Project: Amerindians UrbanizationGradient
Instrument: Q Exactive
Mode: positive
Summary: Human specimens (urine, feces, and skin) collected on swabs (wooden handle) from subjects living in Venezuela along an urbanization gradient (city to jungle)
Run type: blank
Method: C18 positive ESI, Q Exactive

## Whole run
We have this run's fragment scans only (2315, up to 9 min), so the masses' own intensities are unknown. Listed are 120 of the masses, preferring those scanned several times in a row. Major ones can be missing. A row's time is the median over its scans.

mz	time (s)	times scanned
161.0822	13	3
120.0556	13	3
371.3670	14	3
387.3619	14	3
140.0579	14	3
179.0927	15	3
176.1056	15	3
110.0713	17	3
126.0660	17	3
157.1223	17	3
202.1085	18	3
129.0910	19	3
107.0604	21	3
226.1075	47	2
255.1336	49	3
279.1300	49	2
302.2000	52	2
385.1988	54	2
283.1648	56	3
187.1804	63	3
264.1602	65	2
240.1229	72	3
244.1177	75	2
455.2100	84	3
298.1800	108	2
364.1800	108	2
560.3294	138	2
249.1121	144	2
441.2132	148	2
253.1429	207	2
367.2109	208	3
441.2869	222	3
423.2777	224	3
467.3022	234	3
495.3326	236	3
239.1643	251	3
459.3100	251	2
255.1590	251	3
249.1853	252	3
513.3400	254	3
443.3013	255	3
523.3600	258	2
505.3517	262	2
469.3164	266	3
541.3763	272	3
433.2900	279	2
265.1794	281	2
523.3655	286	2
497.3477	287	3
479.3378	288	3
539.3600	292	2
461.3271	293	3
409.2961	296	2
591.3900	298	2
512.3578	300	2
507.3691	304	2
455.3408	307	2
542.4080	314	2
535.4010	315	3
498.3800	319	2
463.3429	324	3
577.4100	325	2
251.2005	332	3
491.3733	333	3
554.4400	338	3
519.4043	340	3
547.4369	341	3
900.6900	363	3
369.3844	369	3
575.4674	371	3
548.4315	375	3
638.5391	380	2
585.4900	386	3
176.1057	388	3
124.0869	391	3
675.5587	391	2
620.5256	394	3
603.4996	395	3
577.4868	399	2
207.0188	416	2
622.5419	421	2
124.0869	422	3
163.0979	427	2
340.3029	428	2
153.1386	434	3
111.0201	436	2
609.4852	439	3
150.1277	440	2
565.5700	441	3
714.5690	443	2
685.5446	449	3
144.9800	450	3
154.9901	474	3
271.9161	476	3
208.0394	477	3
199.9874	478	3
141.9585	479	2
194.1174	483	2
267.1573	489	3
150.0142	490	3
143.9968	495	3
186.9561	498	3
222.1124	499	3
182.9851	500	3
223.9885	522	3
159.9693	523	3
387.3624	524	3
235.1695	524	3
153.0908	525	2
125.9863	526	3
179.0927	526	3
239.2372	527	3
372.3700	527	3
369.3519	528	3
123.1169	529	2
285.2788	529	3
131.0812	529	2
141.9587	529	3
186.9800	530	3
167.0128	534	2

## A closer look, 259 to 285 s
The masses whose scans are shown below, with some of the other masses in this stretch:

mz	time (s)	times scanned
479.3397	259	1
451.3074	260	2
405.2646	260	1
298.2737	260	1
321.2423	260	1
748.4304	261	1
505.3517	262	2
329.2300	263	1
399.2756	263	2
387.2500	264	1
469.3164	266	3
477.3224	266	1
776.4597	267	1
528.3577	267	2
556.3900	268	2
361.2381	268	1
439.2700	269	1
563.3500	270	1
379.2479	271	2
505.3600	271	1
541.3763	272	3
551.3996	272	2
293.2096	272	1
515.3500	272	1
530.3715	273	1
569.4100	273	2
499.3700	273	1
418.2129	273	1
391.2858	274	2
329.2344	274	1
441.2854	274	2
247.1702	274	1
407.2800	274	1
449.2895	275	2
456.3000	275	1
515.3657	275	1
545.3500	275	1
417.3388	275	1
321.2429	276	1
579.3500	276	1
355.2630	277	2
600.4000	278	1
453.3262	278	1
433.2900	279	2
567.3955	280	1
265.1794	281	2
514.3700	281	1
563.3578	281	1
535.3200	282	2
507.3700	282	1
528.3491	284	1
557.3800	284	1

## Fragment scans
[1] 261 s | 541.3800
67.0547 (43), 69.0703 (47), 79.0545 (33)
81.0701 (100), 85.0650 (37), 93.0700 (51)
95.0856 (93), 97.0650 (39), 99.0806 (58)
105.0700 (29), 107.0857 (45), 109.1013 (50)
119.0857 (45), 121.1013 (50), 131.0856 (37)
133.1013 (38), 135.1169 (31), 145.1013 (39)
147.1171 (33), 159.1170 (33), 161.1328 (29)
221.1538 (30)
Low-mass fragments fit 161.1328 C12H17+, 159.1170 C12H15+, 147.1171 C11H15+, 145.1013 C11H13+, 135.1169 C10H15+, 131.0856 C10H11+, 119.0857 C9H11+, 109.1013 C8H13+, 107.0857 C8H11+, 105.0700 C8H9+, 95.0856 C7H11+, 93.0700 C7H9+, 81.0701 C6H9+, 79.0545 C6H7+, 69.0703 C5H9+, 67.0547 C5H7+. Candidate ion formulas, none certain: C34H54O3P+ 0.08.

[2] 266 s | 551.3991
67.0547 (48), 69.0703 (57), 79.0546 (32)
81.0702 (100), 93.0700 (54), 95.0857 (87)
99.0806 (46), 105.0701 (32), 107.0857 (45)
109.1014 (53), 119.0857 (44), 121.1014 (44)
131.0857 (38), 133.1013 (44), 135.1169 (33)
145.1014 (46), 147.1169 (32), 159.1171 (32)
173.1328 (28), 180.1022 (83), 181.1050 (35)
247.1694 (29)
Low-mass fragments fit 173.1328 C13H17+, 159.1171 C12H15+, 147.1169 C11H15+, 145.1014 C11H13+, 135.1169 C10H15+, 131.0857 C10H11+, 119.0857 C9H11+, 109.1014 C8H13+, 107.0857 C8H11+, 105.0701 C8H9+, 95.0857 C7H11+, 93.0700 C7H9+, 81.0702 C6H9+, 79.0546 C6H7+, 69.0703 C5H9+, 67.0547 C5H7+.

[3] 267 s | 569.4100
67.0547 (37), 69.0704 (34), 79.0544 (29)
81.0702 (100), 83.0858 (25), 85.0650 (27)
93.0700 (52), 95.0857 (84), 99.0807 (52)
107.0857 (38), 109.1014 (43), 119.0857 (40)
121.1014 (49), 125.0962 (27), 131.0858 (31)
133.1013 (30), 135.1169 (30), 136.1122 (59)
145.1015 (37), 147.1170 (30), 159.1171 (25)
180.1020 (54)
Low-mass fragments fit 159.1171 C12H15+, 147.1170 C11H15+, 145.1015 C11H13+, 136.1122 C9H14N+, 135.1169 C10H15+, 131.0858 C10H11+, 119.0857 C9H11+, 109.1014 C8H13+, 107.0857 C8H11+, 95.0857 C7H11+, 93.0700 C7H9+, 83.0858 C6H11+, 81.0702 C6H9+, 79.0544 C6H7+, 69.0704 C5H9+, 67.0547 C5H7+. Candidate ion formulas, none certain: C38H53N2O2+ 0.12.

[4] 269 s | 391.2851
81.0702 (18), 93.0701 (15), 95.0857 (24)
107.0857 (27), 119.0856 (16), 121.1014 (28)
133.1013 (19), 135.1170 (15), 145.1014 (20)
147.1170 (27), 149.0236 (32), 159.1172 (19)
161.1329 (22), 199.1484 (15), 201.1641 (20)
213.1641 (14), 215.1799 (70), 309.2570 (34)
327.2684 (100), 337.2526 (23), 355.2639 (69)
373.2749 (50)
Neutral formula C24H38O4 ([M+H]+); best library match 12-Ketolithocholic acid, SMILES CC(CCC(=O)O)C1CCC2C3CCC4CC(O)CCC4(C)C3CC(=O)C12C.
Peak assignments:
373.2749: C24H37O3+ (H2O lost)
355.2639: C24H35O2+ (2 H2O lost)
337.2526: C24H33O+ (3 H2O lost)
327.2684: C23H35O+ (CH2O2 + H2O lost)
309.2570: C23H33+
215.1799: C16H23+
213.1641: C16H21+
201.1641: C15H21+
199.1484: C15H19+
161.1329: C12H17+
159.1172: C12H15+
147.1170: C11H15+
145.1014: C11H13+
135.1170: C10H15+
119.0856: C9H11+
107.0857: C8H11+
95.0857: C7H11+

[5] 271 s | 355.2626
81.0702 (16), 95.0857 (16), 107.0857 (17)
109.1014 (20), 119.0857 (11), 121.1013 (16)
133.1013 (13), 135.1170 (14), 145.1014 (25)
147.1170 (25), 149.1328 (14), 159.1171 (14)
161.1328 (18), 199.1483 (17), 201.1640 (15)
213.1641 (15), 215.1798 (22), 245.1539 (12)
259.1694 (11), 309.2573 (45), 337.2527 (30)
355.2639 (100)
Composition C24H35O2+; not identified further. Confidence 1.00.
Peak assignments:
355.2639: precursor
337.2527: C24H33O+ (H2O lost)
309.2573: C23H33+ (CH2O2 lost)
259.1694: C17H23O2+ (C7H12 lost)
245.1539: C16H21O2+
215.1798: C16H23+
213.1641: C16H21+
201.1640: C15H21+
199.1483: C15H19+
161.1328: C12H17+
159.1171: C12H15+
149.1328: C11H17+
147.1170: C11H15+
145.1014: C11H13+
135.1170: C10H15+
119.0857: C9H11+
109.1014: C8H13+
107.0857: C8H11+
95.0857: C7H11+
81.0702: C6H9+

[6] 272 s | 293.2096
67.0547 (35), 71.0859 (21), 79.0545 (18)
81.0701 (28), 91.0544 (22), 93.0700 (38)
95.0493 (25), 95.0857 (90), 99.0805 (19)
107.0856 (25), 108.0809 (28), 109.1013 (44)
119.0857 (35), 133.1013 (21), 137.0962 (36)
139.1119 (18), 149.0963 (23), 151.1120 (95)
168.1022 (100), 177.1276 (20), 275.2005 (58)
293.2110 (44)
Composition C18H29O3+; not identified further. Confidence 1.00. Class: Fatty Acyls.
Peak assignments:
293.2110: precursor
275.2005: C18H27O2+ (H2O lost)
177.1276: C12H17O+
151.1120: C10H15O+
149.0963: C10H13O+
139.1119: C9H15O+
137.0962: C9H13O+
119.0857: C9H11+
109.1013: C8H13+
107.0856: C8H11+
99.0805: C6H11O+
95.0857: C7H11+
95.0493: C6H7O+
93.0700: C7H9+
91.0544: C7H7+
81.0701: C6H9+
79.0545: C6H7+
71.0859: C5H11+
67.0547: C5H7+

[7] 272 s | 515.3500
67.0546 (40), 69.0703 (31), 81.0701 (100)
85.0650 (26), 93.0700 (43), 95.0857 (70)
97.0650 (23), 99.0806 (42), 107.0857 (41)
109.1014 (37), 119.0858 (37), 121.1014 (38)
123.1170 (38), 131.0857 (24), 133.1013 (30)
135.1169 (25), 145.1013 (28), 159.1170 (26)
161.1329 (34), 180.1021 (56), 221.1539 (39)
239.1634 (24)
Low-mass fragments fit 161.1329 C12H17+, 159.1170 C12H15+, 145.1013 C11H13+, 135.1169 C10H15+, 131.0857 C10H11+, 123.1170 C9H15+, 119.0858 C9H11+, 109.1014 C8H13+, 107.0857 C8H11+, 95.0857 C7H11+, 93.0700 C7H9+, 81.0701 C6H9+, 69.0703 C5H9+, 67.0546 C5H7+. Candidate ion formulas, none certain: C27H51N2O5S+ 0.18.

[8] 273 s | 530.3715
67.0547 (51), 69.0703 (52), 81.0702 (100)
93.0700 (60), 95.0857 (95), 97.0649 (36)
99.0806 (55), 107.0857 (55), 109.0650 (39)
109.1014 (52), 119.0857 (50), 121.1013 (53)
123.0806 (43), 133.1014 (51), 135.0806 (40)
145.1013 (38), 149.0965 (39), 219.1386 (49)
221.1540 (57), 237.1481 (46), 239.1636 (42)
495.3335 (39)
Tentative composition C28H52NO8+. Confidence 0.59.
Peak assignments:
495.3335: C28H47O7+ (H2O + NH3 lost)
239.1636: C14H23O3+
237.1481: C14H21O3+
221.1540: C14H21O2+
219.1386: C14H19O2+
149.0965: C10H13O+
145.1013: C11H13+
135.0806: C9H11O+
123.0806: C8H11O+
119.0857: C9H11+
109.1014: C8H13+
109.0650: C7H9O+
107.0857: C8H11+
99.0806: C6H11O+
97.0649: C6H9O+
95.0857: C7H11+
93.0700: C7H9+
81.0702: C6H9+
69.0703: C5H9+
67.0547: C5H7+

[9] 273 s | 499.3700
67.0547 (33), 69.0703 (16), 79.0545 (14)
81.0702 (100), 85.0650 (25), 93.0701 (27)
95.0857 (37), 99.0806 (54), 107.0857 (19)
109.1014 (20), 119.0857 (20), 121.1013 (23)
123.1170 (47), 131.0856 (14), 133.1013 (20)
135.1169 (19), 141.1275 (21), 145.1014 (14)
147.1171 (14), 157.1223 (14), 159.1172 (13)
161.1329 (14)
Low-mass fragments fit 161.1329 C12H17+, 159.1172 C12H15+, 147.1171 C11H15+, 145.1014 C11H13+, 135.1169 C10H15+, 131.0856 C10H11+, 123.1170 C9H15+, 119.0857 C9H11+, 109.1014 C8H13+, 107.0857 C8H11+, 95.0857 C7H11+, 93.0701 C7H9+, 81.0702 C6H9+, 79.0545 C6H7+, 69.0703 C5H9+, 67.0547 C5H7+. Candidate ion formulas, none certain: C32H52O2P+ 0.08.

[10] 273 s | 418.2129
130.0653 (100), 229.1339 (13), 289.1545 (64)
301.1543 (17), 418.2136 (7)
Likely formula C25H27N3O3 ([M+H]+, ion C25H28N3O3+). Confidence 0.88.
Peak assignments:
418.2136: precursor
301.1543: C17H21N2O3+
289.1545: C16H21N2O3+
229.1339: C14H17N2O+
130.0653: C9H8N+

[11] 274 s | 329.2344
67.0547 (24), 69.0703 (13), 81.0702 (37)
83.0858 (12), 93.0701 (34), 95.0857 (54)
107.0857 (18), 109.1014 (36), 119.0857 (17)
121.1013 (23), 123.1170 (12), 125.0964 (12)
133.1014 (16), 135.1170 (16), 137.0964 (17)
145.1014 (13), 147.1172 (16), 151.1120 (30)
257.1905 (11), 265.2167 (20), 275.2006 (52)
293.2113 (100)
Likely formula C18H32O5 ([M+H]+, ion C18H33O5+). Confidence 0.71.
Peak assignments:
293.2113: C18H29O3+ (2 H2O lost)
275.2006: C18H27O2+ (3 H2O lost)
265.2167: C17H29O2+ (CH2O2 + H2O lost)
257.1905: C18H25O+
151.1120: C10H15O+
147.1172: C11H15+
145.1014: C11H13+
137.0964: C9H13O+
135.1170: C10H15+
125.0964: C8H13O+
123.1170: C9H15+
119.0857: C9H11+
109.1014: C8H13+
107.0857: C8H11+
95.0857: C7H11+
93.0701: C7H9+
83.0858: C6H11+
81.0702: C6H9+
69.0703: C5H9+
67.0547: C5H7+

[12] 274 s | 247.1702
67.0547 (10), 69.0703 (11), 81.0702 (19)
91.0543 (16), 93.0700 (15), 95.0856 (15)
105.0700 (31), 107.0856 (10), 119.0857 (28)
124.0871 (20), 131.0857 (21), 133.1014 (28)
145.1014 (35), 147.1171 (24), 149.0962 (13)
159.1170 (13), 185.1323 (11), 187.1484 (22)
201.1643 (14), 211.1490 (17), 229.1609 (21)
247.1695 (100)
Composition C16H23O2+; not identified further. Confidence 1.00.
Peak assignments:
247.1695: precursor
211.1490: C16H19+ (2 H2O lost)
201.1643: C15H21+ (CH2O2 lost)
187.1484: C14H19+ (C2H4O2 lost)
185.1323: C14H17+ (C2H6O2 lost)
159.1170: C12H15+ (C4H8O2 lost)
149.0962: C10H13O+ (C6H10O lost)
147.1171: C11H15+
145.1014: C11H13+
131.0857: C10H11+
119.0857: C9H11+
107.0856: C8H11+
105.0700: C8H9+
95.0856: C7H11+
93.0700: C7H9+
91.0543: C7H7+
81.0702: C6H9+
69.0703: C5H9+
67.0547: C5H7+

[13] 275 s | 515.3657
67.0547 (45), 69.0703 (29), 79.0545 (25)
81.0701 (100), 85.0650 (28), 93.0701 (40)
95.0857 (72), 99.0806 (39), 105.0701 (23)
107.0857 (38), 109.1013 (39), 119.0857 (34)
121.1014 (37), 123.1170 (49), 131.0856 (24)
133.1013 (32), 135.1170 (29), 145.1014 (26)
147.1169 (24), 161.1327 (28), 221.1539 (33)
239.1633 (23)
Low-mass fragments fit 161.1327 C12H17+, 147.1169 C11H15+, 145.1014 C11H13+, 135.1170 C10H15+, 131.0856 C10H11+, 123.1170 C9H15+, 119.0857 C9H11+, 109.1013 C8H13+, 107.0857 C8H11+, 105.0701 C8H9+, 95.0857 C7H11+, 93.0701 C7H9+, 81.0701 C6H9+, 79.0545 C6H7+, 69.0703 C5H9+, 67.0547 C5H7+.

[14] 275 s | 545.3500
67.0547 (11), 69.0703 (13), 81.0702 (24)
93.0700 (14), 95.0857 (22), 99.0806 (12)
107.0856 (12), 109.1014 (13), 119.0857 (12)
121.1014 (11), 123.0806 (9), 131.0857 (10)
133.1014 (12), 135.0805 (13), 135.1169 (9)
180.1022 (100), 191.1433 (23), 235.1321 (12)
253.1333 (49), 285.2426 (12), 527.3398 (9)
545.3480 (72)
Tentative composition C32H49O7+. Confidence 0.70.
Peak assignments:
545.3480: precursor
527.3398: C32H47O6+ (H2O lost)
285.2426: C17H33O3+
235.1321: C14H19O3+
191.1433: C13H19O+
135.1169: C10H15+
135.0805: C9H11O+
131.0857: C10H11+
123.0806: C8H11O+
119.0857: C9H11+
109.1014: C8H13+
107.0856: C8H11+
99.0806: C6H11O+
95.0857: C7H11+
93.0700: C7H9+
81.0702: C6H9+
69.0703: C5H9+
67.0547: C5H7+

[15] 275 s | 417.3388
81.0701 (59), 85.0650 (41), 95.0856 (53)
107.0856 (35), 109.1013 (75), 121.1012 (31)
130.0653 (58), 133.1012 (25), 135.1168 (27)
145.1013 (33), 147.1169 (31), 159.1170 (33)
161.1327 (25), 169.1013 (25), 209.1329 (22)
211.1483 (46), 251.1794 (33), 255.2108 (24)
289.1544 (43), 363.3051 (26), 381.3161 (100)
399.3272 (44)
Likely formula C27H48O5 ([M+H-2H2O]+, ion C27H45O3+). Confidence 0.85.
Peak assignments:
399.3272: C27H43O2+ (H2O lost)
381.3161: C27H41O+ (2 H2O lost)
363.3051: C27H39+ (3 H2O lost)
255.2108: C19H27+
211.1483: C16H19+
209.1329: C16H17+
169.1013: C13H13+
161.1327: C12H17+
159.1170: C12H15+
147.1169: C11H15+
145.1013: C11H13+
135.1168: C10H15+
109.1013: C8H13+
107.0856: C8H11+
95.0856: C7H11+
85.0650: C5H9O+
81.0701: C6H9+
Structure candidates for C27H48O5 [M+H-2H2O]+, most likely first:
6% CC(CO)CC(O)CC(C)C1CCC2C3C(O)CC4CC(O)CCC4(C)C3CC(O)C12C
5% Latimerol, CC(CCCC(CO)CO)C1CCC2C3C(O)CC4CC(O)CCC4(C)C3CC(O)C12C
4% 5beta-Bufol, CC(CCCC(C)(O)CO)C1CCC2C3C(O)CC4CC(O)CCC4(C)C3CC(O)C12C
85% not listed

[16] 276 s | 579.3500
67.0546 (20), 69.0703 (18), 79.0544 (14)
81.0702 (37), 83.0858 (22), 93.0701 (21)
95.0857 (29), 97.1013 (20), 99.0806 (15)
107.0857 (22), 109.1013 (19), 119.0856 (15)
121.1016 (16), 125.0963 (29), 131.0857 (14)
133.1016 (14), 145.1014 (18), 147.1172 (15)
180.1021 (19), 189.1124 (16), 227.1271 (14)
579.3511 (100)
Low-mass fragments fit 147.1172 C11H15+, 145.1014 C11H13+, 131.0857 C10H11+, 119.0856 C9H11+, 109.1013 C8H13+, 107.0857 C8H11+, 97.1013 C7H13+, 95.0857 C7H11+, 93.0701 C7H9+, 83.0858 C6H11+, 81.0702 C6H9+, 79.0544 C6H7+, 69.0703 C5H9+, 67.0546 C5H7+.

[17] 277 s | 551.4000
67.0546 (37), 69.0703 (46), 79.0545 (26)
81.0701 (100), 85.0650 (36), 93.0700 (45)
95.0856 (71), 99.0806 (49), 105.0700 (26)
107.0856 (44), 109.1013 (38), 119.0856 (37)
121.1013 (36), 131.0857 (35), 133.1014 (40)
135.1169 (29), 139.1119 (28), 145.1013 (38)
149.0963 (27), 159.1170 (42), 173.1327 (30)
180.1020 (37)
Low-mass fragments fit 173.1327 C13H17+, 159.1170 C12H15+, 145.1013 C11H13+, 135.1169 C10H15+, 131.0857 C10H11+, 119.0856 C9H11+, 109.1013 C8H13+, 107.0856 C8H11+, 105.0700 C8H9+, 95.0856 C7H11+, 93.0700 C7H9+, 81.0701 C6H9+, 79.0545 C6H7+, 69.0703 C5H9+, 67.0546 C5H7+. Candidate ion formulas, none certain: C38H51N2O+ 0.10.

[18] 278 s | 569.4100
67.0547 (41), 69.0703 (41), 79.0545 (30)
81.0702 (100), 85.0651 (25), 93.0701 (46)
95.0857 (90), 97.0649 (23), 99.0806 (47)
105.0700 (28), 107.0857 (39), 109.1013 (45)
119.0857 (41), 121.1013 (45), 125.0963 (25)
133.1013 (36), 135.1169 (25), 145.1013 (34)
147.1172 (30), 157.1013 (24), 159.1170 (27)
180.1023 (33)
Low-mass fragments fit 159.1170 C12H15+, 157.1013 C12H13+, 147.1172 C11H15+, 145.1013 C11H13+, 135.1169 C10H15+, 119.0857 C9H11+, 109.1013 C8H13+, 107.0857 C8H11+, 105.0700 C8H9+, 95.0857 C7H11+, 93.0701 C7H9+, 81.0702 C6H9+, 79.0545 C6H7+, 69.0703 C5H9+, 67.0547 C5H7+. Candidate ion formulas, none certain: C38H53N2O2+ 0.12.

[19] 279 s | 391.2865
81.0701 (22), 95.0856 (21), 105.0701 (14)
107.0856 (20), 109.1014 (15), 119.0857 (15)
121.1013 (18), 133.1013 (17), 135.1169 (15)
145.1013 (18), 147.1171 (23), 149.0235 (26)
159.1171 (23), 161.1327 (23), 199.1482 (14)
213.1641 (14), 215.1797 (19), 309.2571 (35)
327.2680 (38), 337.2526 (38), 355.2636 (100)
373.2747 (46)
[M+H]+ of C24H38O4; best candidate, uncertain: 12-Ketolithocholic acid, CC(CCC(=O)O)C1CCC2C3CCC4CC(O)CCC4(C)C3CC(=O)C12C. Confidence 0.56.
Peak assignments:
373.2747: C24H37O3+ (H2O lost)
355.2636: C24H35O2+ (2 H2O lost)
337.2526: C24H33O+ (3 H2O lost)
327.2680: C23H35O+ (CH2O2 + H2O lost)
309.2571: C23H33+
215.1797: C16H23+
213.1641: C16H21+
199.1482: C15H19+
161.1327: C12H17+
159.1171: C12H15+
149.0235: C8H5O3+
147.1171: C11H15+
145.1013: C11H13+
135.1169: C10H15+
119.0857: C9H11+
109.1014: C8H13+
107.0856: C8H11+
105.0701: C8H9+
95.0856: C7H11+
81.0701: C6H9+
Structure candidates for C24H38O4 [M+H]+, most likely first:
56% 12-Ketolithocholic acid, CC(CCC(=O)O)C1CCC2C3CCC4CC(O)CCC4(C)C3CC(=O)C12C
7% CC(CCC(=O)O)C1CCC2C3CCC4CCCCC4(C)C3C(=O)C(O)C12C
4% 3beta-Hydroxy-11-oxo-5beta-cholan-24-oic Acid, CC(CCC(=O)O)C1CCC2C3CCC4CC(O)CCC4(C)C3C(=O)CC12C
4% 3a,7k-chenodeoxy-cholic-acid, CC(CCC(=O)O)C1CCC2C3C(=O)CC4CC(O)CCC4(C)C3CCC12C
4% 7beta-Hydroxy-12-oxo-5beta-cholan-24-oic Acid, CC(CCC(=O)O)C1CCC2C3C(O)CC4CCCCC4(C)C3CC(=O)C12C
25% not listed

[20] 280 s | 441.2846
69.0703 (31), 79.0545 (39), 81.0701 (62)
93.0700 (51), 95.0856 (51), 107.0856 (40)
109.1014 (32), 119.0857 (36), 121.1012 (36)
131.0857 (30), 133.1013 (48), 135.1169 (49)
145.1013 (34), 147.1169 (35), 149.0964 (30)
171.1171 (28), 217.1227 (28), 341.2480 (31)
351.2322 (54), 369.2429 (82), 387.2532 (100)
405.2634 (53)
Likely formula C24H40O7 ([M+H]+, ion C24H41O7+). Confidence 0.90.
Peak assignments:
405.2634: C24H37O5+ (2 H2O lost)
387.2532: C24H35O4+ (3 H2O lost)
369.2429: C24H33O3+
351.2322: C24H31O2+
341.2480: C23H33O2+
217.1227: C14H17O2+
171.1171: C13H15+
149.0964: C10H13O+
147.1169: C11H15+
145.1013: C11H13+
135.1169: C10H15+
131.0857: C10H11+
119.0857: C9H11+
109.1014: C8H13+
107.0856: C8H11+
95.0856: C7H11+
93.0700: C7H9+
81.0701: C6H9+
79.0545: C6H7+
69.0703: C5H9+

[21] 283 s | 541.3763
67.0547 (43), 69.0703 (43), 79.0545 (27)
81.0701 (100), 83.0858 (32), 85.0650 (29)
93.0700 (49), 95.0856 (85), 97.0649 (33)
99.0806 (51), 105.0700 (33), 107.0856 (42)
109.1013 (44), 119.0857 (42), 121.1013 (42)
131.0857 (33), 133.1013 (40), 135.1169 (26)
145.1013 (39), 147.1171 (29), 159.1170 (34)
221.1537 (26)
Low-mass fragments fit 159.1170 C12H15+, 147.1171 C11H15+, 145.1013 C11H13+, 135.1169 C10H15+, 131.0857 C10H11+, 119.0857 C9H11+, 109.1013 C8H13+, 107.0856 C8H11+, 105.0700 C8H9+, 95.0856 C7H11+, 93.0700 C7H9+, 83.0858 C6H11+, 81.0701 C6H9+, 79.0545 C6H7+, 69.0703 C5H9+, 67.0547 C5H7+. Candidate ion formulas, none certain: C30H53O8+ 0.16.

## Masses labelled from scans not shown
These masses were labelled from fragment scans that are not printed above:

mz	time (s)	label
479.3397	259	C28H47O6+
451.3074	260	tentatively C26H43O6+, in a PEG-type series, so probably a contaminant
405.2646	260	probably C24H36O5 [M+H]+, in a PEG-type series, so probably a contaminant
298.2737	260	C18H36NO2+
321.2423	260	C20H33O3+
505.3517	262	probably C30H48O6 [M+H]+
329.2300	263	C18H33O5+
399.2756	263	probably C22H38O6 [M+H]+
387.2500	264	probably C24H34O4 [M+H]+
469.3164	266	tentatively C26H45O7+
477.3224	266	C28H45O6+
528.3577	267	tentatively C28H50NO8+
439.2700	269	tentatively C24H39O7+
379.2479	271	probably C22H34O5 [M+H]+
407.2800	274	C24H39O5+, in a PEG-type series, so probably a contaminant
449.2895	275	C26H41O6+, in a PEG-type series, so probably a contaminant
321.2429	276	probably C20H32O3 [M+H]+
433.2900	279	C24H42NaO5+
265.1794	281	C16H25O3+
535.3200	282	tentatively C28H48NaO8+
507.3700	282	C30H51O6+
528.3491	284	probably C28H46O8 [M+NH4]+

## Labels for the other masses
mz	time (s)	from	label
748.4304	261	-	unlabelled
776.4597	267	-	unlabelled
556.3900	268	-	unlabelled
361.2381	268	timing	probably [M+H-H2O]+ of the molecule that gives 379.2479 (C22H34O5)
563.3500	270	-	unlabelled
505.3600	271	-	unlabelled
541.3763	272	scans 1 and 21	unlabelled
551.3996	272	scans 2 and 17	unlabelled
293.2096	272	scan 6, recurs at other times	C18H29O3+ (perhaps background, or a peak's tail)
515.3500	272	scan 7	unlabelled
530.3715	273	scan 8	tentatively C28H52NO8+
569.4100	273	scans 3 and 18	unlabelled
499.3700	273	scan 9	unlabelled
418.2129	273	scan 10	probably C25H27N3O3 [M+H]+
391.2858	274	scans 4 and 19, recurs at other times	putatively 12-Ketolithocholic acid, C24H38O4 [M+H]+ (perhaps background, or a peak's tail)
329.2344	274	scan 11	probably C18H32O5 [M+H]+
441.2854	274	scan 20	probably C24H40O7 [M+H]+
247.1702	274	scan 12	C16H23O2+
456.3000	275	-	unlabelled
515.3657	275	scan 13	unlabelled
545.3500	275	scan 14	tentatively C32H49O7+
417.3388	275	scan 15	probably C27H48O5 [M+H-2H2O]+
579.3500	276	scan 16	unlabelled
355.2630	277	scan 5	C24H35O2+
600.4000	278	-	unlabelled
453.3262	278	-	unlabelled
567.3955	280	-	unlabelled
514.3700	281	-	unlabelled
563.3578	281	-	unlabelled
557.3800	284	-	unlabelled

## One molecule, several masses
- At 271 s, 2 masses probably come from one molecule, C22H34O5: 379.2479 [M+H]+ and 361.2381 [M+H-H2O]+.